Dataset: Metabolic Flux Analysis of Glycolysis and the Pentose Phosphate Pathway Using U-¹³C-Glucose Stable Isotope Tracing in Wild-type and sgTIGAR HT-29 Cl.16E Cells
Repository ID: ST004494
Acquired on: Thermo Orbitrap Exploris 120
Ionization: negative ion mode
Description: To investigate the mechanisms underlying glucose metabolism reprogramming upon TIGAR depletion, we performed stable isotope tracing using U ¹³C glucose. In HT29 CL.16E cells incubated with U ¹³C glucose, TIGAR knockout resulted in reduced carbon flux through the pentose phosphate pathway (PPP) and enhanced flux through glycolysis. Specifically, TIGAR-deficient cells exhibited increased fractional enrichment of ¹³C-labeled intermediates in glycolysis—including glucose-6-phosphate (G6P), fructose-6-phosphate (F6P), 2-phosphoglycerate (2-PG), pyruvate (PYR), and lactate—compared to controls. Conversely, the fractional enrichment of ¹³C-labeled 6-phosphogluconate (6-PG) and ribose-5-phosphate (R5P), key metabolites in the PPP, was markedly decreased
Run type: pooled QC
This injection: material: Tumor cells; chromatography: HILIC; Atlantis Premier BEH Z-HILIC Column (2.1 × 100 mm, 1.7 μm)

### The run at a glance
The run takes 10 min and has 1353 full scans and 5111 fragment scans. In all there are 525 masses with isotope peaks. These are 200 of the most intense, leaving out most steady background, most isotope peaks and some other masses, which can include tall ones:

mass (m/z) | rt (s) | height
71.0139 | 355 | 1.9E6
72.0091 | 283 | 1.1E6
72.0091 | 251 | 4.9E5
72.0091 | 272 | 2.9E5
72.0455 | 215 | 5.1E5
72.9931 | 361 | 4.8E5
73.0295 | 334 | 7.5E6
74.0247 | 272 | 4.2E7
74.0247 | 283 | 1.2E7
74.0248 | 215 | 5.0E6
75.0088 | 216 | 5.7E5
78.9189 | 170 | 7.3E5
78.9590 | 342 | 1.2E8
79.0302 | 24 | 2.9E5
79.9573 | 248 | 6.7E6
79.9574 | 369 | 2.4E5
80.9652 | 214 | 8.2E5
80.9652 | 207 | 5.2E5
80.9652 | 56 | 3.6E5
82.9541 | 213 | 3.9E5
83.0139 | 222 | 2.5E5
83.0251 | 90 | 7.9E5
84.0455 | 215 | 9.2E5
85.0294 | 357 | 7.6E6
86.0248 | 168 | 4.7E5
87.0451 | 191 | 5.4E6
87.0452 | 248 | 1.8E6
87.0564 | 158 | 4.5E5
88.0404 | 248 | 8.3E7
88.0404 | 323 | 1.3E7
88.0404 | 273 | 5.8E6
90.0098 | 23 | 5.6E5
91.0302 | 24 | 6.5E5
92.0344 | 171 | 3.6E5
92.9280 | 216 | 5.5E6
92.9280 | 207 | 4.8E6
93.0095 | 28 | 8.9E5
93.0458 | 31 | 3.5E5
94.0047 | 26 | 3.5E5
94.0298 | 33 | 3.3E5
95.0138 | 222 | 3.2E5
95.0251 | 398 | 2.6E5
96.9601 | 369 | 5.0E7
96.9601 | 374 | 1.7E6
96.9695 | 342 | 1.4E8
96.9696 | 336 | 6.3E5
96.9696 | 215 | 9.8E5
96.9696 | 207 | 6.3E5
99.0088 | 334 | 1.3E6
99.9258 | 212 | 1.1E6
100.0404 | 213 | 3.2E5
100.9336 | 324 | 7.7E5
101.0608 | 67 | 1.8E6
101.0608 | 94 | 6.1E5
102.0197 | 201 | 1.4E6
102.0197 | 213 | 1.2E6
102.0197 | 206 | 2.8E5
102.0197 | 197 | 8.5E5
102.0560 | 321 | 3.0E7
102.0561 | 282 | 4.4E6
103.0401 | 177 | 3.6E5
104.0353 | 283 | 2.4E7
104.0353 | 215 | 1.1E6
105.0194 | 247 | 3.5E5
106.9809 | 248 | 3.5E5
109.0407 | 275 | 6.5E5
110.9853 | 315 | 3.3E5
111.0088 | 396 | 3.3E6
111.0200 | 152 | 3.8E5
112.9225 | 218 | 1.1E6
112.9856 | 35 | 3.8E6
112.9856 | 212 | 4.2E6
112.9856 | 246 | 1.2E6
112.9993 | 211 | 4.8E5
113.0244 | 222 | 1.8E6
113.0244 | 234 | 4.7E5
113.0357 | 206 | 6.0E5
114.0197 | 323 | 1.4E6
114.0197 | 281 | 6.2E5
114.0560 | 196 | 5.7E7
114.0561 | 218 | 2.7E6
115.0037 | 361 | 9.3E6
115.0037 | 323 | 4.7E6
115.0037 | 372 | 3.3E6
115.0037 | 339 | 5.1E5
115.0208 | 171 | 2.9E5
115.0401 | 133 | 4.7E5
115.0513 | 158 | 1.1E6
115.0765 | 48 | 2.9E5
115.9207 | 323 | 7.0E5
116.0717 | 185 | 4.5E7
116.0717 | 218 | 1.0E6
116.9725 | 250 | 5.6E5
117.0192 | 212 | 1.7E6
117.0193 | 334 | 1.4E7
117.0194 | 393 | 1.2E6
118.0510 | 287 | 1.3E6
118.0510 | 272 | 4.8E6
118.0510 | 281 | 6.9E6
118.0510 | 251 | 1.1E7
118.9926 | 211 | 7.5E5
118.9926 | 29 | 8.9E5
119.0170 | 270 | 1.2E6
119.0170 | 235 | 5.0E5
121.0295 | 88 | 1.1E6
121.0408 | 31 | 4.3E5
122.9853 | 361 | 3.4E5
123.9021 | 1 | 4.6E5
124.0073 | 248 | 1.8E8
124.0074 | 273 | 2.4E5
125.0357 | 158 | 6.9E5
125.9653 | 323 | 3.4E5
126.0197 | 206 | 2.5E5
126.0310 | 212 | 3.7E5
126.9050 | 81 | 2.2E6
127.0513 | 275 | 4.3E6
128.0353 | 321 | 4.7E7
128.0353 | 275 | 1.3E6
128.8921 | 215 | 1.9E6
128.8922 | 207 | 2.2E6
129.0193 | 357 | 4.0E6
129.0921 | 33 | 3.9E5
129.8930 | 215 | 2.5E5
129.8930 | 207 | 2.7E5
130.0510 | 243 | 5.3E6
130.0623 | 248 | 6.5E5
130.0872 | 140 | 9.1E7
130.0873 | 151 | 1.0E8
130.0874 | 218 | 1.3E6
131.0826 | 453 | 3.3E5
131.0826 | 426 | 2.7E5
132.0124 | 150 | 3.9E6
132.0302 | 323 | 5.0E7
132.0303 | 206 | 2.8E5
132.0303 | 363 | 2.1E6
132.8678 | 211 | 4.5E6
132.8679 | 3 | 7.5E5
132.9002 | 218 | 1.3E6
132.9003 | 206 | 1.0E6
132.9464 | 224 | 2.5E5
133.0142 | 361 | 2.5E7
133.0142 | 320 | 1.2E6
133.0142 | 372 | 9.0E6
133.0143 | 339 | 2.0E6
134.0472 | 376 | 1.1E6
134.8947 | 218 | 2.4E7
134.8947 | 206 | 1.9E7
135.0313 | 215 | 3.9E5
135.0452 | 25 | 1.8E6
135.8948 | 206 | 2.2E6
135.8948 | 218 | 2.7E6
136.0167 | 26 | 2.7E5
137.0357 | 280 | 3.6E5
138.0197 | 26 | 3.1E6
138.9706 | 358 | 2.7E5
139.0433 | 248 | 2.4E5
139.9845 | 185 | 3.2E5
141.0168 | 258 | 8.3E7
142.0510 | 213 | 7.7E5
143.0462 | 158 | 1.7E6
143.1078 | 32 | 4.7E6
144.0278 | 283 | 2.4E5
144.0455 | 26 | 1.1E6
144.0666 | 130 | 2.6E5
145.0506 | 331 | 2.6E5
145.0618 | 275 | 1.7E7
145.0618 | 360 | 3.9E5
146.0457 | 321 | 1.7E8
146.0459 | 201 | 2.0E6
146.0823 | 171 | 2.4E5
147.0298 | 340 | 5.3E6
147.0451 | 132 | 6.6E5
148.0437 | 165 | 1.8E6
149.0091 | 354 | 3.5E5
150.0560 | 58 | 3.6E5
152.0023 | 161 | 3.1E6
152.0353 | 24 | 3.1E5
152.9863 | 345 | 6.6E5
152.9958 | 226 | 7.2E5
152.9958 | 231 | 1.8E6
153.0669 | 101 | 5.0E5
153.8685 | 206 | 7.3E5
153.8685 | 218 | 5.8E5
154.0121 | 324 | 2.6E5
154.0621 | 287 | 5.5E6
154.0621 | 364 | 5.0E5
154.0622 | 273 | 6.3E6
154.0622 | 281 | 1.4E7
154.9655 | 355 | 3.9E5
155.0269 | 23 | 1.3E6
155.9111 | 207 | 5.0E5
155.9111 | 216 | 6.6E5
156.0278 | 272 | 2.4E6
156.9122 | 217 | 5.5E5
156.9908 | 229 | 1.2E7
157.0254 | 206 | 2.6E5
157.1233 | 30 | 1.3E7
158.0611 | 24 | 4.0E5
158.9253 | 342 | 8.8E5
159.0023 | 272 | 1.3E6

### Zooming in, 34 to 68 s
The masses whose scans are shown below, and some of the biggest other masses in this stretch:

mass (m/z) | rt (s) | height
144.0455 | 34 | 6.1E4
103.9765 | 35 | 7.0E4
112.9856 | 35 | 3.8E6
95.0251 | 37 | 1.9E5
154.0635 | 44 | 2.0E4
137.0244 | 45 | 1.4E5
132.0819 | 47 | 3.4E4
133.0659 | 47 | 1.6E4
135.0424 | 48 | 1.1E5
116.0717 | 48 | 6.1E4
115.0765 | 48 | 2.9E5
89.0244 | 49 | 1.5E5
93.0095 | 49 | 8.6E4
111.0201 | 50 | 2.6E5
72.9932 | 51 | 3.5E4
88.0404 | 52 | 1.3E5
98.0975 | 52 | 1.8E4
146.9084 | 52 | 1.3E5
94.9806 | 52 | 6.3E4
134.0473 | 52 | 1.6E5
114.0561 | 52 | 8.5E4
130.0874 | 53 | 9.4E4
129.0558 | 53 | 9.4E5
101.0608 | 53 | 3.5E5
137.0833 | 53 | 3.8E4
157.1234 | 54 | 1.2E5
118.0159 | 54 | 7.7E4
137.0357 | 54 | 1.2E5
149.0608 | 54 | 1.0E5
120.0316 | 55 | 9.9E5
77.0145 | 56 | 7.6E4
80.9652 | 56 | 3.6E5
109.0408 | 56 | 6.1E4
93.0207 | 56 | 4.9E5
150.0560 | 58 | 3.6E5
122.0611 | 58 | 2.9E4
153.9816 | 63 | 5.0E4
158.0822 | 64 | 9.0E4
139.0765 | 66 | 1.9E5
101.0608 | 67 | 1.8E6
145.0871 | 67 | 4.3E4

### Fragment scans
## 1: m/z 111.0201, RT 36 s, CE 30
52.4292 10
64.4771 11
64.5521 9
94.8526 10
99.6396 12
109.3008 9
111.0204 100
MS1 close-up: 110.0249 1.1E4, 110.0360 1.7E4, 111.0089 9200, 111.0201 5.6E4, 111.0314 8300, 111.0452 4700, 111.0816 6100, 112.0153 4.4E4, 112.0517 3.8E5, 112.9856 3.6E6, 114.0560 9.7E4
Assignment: Composition C4H3N2O2-; not identified further. This scan alone may not settle the call.

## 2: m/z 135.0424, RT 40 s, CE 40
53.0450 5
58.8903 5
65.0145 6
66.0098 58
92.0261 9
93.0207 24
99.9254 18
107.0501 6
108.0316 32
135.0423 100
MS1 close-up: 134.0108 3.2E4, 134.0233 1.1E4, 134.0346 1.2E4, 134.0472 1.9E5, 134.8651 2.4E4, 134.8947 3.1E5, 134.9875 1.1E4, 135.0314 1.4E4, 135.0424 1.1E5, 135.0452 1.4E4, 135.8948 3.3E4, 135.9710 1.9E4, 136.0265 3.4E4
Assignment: Likely formula C4H4N6 ([M-H]-, ion C4H3N6-).

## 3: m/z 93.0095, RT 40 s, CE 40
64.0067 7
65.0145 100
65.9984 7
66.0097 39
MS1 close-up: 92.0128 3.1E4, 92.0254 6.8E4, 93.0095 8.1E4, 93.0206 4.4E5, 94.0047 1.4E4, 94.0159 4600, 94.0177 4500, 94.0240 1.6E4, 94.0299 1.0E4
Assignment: Likely formula C4H2N2O ([M-H]-, ion C4HN2O-).
Chance of each structure for C4H2N2O [M-H]-:
2-(hydroxymethylidene)propanedinitrile, N#CC(C#N)=CO 0.23
not listed 0.77
Assigned peaks:
65.0145 = C3HN2- loss of CO
65.9984 = C3NO- loss of HCN

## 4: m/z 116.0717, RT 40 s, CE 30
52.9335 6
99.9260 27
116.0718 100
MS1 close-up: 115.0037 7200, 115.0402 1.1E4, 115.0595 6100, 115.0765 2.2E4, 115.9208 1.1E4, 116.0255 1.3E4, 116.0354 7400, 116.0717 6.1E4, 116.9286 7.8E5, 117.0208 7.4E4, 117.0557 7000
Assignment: Composition C5H10NO2-; not identified further. This scan alone may not settle the call.

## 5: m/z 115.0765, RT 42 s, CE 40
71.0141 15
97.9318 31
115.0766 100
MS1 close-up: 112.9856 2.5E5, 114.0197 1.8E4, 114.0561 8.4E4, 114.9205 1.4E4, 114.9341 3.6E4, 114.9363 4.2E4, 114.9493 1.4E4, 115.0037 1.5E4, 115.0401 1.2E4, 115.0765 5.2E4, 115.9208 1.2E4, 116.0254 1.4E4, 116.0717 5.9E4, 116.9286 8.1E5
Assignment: Ion formula probably C6H11O2-. This scan alone may not settle the call. The spectrum may be mixed.

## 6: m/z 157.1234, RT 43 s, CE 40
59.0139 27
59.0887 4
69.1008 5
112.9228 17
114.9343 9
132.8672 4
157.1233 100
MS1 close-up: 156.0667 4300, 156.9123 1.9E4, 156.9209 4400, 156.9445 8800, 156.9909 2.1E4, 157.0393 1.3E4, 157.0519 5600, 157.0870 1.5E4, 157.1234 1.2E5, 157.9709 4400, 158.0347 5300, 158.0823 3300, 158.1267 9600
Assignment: Composition C9H17O2-; not identified further. This scan alone may not settle the call.

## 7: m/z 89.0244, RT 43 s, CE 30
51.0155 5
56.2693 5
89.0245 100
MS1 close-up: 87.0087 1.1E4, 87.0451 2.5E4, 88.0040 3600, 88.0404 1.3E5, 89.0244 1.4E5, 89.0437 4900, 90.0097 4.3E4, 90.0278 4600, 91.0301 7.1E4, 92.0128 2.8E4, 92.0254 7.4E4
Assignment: Ion formula probably C3H5O3-. Possibly formed in the source.

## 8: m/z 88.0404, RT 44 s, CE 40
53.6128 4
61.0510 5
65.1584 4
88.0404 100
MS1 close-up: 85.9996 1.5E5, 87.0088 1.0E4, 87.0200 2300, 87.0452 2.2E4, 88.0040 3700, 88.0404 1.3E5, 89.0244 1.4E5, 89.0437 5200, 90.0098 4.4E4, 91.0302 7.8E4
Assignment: Ion formula probably C3H6NO2-. This scan alone may not settle the call.

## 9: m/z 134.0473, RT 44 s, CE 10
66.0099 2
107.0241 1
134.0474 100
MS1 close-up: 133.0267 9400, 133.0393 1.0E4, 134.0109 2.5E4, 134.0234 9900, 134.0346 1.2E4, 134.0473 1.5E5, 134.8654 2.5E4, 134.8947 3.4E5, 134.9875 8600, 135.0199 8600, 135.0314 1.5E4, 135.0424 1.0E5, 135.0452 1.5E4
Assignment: Composition C5H4N5-; not identified further.

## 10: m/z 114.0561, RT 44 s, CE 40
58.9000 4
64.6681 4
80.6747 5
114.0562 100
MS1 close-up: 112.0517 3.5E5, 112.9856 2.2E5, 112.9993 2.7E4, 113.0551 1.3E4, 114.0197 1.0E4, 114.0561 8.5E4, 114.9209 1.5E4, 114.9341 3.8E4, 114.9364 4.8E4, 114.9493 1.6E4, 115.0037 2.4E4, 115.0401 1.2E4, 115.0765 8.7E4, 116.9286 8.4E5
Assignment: Ion formula probably C5H8NO2-. This scan alone may not settle the call.

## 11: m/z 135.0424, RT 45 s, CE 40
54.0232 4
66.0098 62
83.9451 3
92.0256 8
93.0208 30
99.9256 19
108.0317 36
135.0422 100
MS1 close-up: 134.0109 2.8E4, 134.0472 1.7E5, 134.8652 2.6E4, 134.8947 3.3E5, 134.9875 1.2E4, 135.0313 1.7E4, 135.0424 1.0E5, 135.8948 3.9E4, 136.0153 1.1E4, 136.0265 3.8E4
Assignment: Likely formula C4H4N6 ([M-H]-, ion C4H3N6-).

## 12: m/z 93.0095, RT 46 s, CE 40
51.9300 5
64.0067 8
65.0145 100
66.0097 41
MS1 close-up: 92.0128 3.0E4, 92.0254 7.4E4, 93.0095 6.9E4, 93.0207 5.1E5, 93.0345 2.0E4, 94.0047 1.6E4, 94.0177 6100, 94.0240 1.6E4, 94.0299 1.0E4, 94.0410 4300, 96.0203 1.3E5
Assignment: Likely formula C4H2N2O ([M-H]-, ion C4HN2O-).
Chance of each structure for C4H2N2O [M-H]-:
2-(hydroxymethylidene)propanedinitrile, N#CC(C#N)=CO 0.23
not listed 0.77
Assigned peaks:
65.0145 = C3HN2- loss of CO

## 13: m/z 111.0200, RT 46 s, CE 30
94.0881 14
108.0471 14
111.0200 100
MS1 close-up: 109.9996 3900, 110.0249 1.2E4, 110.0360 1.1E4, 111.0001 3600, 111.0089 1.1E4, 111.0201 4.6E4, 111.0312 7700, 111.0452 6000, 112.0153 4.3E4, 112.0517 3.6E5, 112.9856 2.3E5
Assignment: Composition C4H3N2O2-; not identified further. Another ion of the same compound would help confirm this.

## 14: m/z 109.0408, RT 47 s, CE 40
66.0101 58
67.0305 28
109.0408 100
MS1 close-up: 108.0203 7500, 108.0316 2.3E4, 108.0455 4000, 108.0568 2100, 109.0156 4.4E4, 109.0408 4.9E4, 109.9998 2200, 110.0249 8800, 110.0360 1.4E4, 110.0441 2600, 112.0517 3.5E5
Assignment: Composition C5H5N2O-; not identified further. This scan alone may not settle the call. The spectrum may be mixed.

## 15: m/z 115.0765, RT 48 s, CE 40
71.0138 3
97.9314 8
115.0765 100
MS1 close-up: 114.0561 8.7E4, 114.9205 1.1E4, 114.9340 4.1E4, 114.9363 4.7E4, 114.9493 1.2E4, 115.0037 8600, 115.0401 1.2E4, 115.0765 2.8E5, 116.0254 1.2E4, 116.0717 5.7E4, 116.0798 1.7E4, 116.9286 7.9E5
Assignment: Ion formula probably C6H11O2-. This scan alone may not settle the call.

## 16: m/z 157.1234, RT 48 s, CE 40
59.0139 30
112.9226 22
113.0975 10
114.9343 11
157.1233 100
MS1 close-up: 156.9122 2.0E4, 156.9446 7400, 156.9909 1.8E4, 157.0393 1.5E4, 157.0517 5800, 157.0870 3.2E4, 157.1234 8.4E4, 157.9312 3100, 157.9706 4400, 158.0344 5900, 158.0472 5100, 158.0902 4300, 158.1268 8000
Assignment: Likely formula C9H18O2 ([M-H]-, ion C9H17O2-).
Chance of each structure for C9H18O2 [M-H]-:
3-ethyl-3,4-dimethylpentanoic acid, CCC(C)(CC(=O)O)C(C)C 0.04
3,5,5-trimethyl-hexanoic acid, CC(CC(=O)O)CC(C)(C)C 0.04
Heptyl acetate, CCCCCCCOC(C)=O 0.04
not listed 0.88
Assigned peaks:
59.0139 = C2H3O2- loss of C7H14
113.0975 = C7H13O- loss of C2H4O
157.1233 = C9H17O2- (precursor)

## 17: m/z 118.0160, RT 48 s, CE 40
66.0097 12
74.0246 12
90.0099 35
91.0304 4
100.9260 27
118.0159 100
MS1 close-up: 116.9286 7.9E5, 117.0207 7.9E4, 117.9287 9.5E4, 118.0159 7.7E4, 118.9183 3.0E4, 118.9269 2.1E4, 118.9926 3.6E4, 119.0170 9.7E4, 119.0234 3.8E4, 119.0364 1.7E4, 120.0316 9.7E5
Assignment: Fragments with one fitting formula: 74.0246 C2H4NO2-. No confident formula. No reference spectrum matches. The spectrum may be mixed.

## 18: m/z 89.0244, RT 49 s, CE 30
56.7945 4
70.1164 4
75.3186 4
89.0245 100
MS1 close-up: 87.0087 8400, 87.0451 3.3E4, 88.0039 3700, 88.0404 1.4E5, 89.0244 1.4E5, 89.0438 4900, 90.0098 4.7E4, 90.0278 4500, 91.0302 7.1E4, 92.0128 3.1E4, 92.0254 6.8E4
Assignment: Composition C3H5O3-; not identified further. This scan alone may not settle the call.

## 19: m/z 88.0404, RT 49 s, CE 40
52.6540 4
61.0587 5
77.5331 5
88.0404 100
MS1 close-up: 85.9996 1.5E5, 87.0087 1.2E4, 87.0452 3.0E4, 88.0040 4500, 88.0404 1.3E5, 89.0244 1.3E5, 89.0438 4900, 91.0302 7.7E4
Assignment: Ion formula probably C3H6NO2-. This scan alone may not settle the call.

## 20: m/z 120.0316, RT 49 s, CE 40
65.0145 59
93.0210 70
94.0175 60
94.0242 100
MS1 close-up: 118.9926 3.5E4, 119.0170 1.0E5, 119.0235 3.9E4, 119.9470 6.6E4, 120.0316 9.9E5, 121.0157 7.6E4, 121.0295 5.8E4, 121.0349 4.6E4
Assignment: Likely formula C4H3N5 ([M-H]-, ion C4H2N5-). Much of the strong signal is not assigned to this ion.

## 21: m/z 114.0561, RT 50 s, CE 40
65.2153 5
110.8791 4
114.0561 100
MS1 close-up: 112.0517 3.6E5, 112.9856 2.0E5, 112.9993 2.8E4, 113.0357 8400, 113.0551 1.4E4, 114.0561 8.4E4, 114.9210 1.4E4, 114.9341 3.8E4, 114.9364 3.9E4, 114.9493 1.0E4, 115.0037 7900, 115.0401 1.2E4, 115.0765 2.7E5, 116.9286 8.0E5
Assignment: Ion formula probably C5H8NO2-. This scan alone may not settle the call.

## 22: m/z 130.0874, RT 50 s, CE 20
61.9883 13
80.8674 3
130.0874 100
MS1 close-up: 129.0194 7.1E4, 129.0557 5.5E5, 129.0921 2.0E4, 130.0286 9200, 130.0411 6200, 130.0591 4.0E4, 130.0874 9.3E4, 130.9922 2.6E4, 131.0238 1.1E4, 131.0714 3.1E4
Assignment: Composition C6H12NO2-; not identified further. This scan alone may not settle the call.

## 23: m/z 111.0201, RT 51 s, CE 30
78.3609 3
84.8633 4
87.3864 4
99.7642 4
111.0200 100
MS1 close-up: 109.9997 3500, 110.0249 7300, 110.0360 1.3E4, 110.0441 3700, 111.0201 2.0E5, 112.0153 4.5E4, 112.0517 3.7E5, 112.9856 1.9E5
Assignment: Composition C4H3N2O2-; not identified further. Another ion of the same compound would help confirm this.

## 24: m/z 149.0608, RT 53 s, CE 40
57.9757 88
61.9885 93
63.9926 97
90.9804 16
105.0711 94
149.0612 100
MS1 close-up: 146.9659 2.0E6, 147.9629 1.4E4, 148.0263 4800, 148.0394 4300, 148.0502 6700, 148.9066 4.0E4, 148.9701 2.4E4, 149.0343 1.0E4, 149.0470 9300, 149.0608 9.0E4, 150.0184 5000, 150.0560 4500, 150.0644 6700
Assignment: Composition C9H9O2-; not identified further. The spectrum may be mixed.

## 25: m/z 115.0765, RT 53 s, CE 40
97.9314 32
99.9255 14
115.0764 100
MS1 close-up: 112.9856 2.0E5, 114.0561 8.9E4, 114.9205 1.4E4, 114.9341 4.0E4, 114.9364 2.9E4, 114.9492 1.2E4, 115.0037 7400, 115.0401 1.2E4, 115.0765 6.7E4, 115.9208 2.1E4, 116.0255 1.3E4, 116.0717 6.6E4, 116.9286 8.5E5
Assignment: Ion formula probably C6H11O2-. The spectrum may be mixed.

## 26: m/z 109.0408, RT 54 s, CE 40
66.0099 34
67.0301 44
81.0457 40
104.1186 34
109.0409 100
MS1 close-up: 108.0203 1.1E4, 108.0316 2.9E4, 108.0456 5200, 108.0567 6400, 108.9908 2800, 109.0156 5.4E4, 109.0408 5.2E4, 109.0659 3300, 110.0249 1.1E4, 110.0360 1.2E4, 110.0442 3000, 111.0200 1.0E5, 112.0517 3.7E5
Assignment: Likely formula C5H6N2O ([M-H]-, ion C5H5N2O-).
Chance of each structure for C5H6N2O [M-H]-:
1-Acetylimidazole, CC(=O)n1ccnc1 0.37
Imidazole-4-acetaldehyde, O=CCc1c[nH]cn1 0.03
not listed 0.60
Assigned peaks:
67.0301 = C3H3N2- loss of C2H2O
81.0457 = C4H5N2- loss of CO
109.0409 = C5H5N2O- (precursor)

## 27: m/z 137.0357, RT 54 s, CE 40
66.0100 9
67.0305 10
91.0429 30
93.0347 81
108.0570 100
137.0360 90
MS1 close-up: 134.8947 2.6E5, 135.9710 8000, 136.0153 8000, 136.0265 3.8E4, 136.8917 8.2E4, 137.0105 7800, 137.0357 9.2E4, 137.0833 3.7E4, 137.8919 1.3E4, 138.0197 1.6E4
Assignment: Composition C6H5N2O2-; not identified further. The spectrum may be mixed.

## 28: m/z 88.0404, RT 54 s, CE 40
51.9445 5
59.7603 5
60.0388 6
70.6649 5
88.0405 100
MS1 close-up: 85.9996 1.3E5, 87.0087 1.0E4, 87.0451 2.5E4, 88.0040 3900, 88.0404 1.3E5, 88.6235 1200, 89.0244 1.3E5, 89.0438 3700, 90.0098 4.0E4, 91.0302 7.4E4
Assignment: Ion formula probably C3H6NO2-. This scan alone may not settle the call.

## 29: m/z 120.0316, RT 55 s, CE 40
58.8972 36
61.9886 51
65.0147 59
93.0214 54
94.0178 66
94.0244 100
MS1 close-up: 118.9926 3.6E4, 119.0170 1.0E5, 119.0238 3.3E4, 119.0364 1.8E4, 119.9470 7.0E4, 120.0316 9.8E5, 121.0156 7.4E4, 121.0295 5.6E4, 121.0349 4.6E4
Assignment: Ion formula probably C4H2N5-. Much of the strong signal is not assigned to this ion.

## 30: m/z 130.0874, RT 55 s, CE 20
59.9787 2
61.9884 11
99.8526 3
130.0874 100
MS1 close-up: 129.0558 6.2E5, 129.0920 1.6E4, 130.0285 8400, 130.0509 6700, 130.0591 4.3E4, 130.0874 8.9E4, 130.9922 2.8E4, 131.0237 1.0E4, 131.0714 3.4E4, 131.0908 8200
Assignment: Ion formula probably C6H12NO2-.

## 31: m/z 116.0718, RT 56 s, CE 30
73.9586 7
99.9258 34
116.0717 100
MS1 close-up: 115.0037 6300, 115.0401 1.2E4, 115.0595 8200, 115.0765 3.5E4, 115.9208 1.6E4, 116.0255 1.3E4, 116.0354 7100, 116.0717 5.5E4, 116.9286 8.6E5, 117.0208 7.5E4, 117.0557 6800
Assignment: Ion formula probably C5H10NO2-. This scan alone may not settle the call.

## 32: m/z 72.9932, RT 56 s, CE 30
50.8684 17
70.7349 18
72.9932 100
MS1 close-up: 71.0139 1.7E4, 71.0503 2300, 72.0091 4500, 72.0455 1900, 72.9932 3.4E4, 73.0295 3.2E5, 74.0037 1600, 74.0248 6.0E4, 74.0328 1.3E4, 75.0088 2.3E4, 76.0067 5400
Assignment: Ion formula probably C2HO3-. Possibly formed in the source. The spectrum may be mixed.

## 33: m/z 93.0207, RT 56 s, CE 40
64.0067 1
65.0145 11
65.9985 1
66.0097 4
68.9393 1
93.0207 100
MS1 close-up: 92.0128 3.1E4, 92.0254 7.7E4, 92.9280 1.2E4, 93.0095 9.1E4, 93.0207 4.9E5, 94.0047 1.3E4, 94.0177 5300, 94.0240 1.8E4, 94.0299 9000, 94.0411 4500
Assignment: Likely formula C3H2N4 ([M-H]-, ion C3HN4-).

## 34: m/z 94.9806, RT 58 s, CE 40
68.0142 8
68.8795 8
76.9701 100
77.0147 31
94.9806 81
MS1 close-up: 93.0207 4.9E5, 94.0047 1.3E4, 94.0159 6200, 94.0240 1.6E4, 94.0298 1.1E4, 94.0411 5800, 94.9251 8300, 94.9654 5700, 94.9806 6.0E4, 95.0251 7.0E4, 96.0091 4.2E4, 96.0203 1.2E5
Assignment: Likely inorganic or metal-containing ion. The spectrum may be mixed.

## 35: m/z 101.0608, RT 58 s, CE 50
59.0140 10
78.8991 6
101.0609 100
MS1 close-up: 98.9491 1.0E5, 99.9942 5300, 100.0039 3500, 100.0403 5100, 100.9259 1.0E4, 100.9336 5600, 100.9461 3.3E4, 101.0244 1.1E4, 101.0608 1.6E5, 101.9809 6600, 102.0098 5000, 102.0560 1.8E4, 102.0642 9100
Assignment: Likely formula C5H10O2 ([M-H]-, ion C5H9O2-). This scan alone may not settle the call.
Assigned peaks:
59.0140 = C2H3O2- loss of C3H6
101.0609 = C5H9O2- (precursor)

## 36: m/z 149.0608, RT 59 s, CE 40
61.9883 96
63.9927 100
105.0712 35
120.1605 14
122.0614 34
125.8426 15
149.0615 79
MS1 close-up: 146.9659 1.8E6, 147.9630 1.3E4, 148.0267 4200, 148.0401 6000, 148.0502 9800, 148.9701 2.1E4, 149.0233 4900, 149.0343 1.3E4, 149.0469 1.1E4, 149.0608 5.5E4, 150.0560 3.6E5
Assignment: Composition C9H9O2-; not identified further. Much of the strong signal is not assigned to this ion. The spectrum may be mixed.

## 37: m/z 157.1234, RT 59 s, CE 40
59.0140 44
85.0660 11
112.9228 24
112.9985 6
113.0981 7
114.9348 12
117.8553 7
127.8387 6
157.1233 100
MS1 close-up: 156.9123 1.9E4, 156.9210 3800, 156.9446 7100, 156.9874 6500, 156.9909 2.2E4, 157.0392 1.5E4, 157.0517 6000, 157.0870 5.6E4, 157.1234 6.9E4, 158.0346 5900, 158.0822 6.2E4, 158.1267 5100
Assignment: Likely formula C9H18O2 ([M-H]-, ion C9H17O2-).
Chance of each structure for C9H18O2 [M-H]-:
Heptyl acetate, CCCCCCCOC(C)=O 0.27
3,5,5-trimethyl-hexanoic acid, CC(CC(=O)O)CC(C)(C)C 0.07
not listed 0.66
Assigned peaks:
59.0140 = C2H3O2- loss of C7H14
85.0660 = C5H9O- loss of C4H8O
113.0981 = C7H13O- loss of C2H4O
157.1233 = C9H17O2- (precursor)

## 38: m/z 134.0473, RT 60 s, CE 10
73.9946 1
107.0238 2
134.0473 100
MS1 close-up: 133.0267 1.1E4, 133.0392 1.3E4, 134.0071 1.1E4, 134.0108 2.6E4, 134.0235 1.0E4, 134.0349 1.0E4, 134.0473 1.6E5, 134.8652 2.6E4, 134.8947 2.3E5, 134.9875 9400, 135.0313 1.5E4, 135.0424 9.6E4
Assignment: Composition C5H4N5-; not identified further. This scan alone may not settle the call.

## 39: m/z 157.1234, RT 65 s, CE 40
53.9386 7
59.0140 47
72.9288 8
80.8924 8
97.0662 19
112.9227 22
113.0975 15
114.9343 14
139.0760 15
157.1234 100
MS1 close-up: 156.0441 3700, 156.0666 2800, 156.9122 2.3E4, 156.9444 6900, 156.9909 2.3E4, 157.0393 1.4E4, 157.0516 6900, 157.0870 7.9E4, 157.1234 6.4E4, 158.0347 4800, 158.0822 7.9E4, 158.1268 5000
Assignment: Likely formula C9H18O2 ([M-H]-, ion C9H17O2-). The spectrum may be mixed.
Chance of each structure for C9H18O2 [M-H]-:
Heptyl acetate, CCCCCCCOC(C)=O 0.26
3,5,5-trimethyl-hexanoic acid, CC(CC(=O)O)CC(C)(C)C 0.07
not listed 0.67
Assigned peaks:
59.0140 = C2H3O2- loss of C7H14
97.0662 = C6H9O- loss of C3H8O
113.0975 = C7H13O- loss of C2H4O
157.1234 = C9H17O2- (precursor)

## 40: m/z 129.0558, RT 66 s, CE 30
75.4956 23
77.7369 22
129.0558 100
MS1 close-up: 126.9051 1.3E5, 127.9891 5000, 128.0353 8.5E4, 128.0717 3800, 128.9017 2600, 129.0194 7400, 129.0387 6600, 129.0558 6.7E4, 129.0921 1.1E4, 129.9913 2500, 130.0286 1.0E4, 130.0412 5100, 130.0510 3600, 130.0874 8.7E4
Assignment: Composition C6H9O3-; not identified further. This scan alone may not settle the call.

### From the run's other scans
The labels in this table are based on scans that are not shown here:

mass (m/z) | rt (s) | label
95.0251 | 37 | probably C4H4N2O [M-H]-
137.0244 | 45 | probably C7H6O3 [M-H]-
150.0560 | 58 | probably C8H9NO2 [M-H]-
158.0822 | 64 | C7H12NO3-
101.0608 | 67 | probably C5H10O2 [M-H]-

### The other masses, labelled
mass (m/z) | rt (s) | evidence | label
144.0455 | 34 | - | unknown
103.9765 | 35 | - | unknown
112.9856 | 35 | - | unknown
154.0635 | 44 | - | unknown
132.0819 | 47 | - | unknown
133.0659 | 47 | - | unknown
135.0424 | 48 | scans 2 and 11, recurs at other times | probably C4H4N6 [M-H]- (perhaps background, or a peak's tail)
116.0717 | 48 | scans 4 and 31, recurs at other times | probably C5H10NO2- (perhaps background, or a peak's tail)
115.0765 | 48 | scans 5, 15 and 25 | tentatively C6H11O2- (the spectrum may be mixed)
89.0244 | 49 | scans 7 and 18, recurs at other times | tentatively C3H5O3- (perhaps background, or a peak's tail)
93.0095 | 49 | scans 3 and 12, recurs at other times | probably C4H2N2O [M-H]- (perhaps background, or a peak's tail)
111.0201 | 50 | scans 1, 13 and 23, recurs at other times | probably C4H3N2O2- (perhaps background, or a peak's tail)
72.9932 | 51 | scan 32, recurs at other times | tentatively C2HO3- (the spectrum may be mixed) (perhaps background, or a peak's tail)
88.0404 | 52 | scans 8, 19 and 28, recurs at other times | tentatively C3H6NO2- (perhaps background, or a peak's tail)
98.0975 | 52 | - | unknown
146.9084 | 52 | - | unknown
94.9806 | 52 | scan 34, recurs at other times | probably an inorganic or metal-containing ion (perhaps background, or a peak's tail)
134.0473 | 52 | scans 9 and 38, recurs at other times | C5H4N5- (perhaps background, or a peak's tail)
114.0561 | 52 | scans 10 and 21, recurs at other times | tentatively C5H8NO2- (perhaps background, or a peak's tail)
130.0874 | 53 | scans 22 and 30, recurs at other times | probably C6H12NO2- (perhaps background, or a peak's tail)
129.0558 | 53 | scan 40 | probably C6H9O3-
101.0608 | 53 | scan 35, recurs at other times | probably C5H10O2 [M-H]- (perhaps background, or a peak's tail)
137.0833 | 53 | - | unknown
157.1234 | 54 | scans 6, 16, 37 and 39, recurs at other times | probably C9H18O2 [M-H]- (perhaps background, or a peak's tail)
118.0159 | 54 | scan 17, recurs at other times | unknown (perhaps background, or a peak's tail)
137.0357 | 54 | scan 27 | probably C6H5N2O2- (the spectrum may be mixed)
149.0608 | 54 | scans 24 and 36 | probably C9H9O2- (the spectrum may be mixed)
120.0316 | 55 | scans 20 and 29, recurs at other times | probably C4H3N5 [M-H]- (the spectrum may be mixed) (perhaps background, or a peak's tail)
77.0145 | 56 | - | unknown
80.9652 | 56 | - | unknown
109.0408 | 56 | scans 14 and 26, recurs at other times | probably C5H6N2O [M-H]- (perhaps background, or a peak's tail)
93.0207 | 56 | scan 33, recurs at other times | probably C3H2N4 [M-H]- (perhaps background, or a peak's tail)
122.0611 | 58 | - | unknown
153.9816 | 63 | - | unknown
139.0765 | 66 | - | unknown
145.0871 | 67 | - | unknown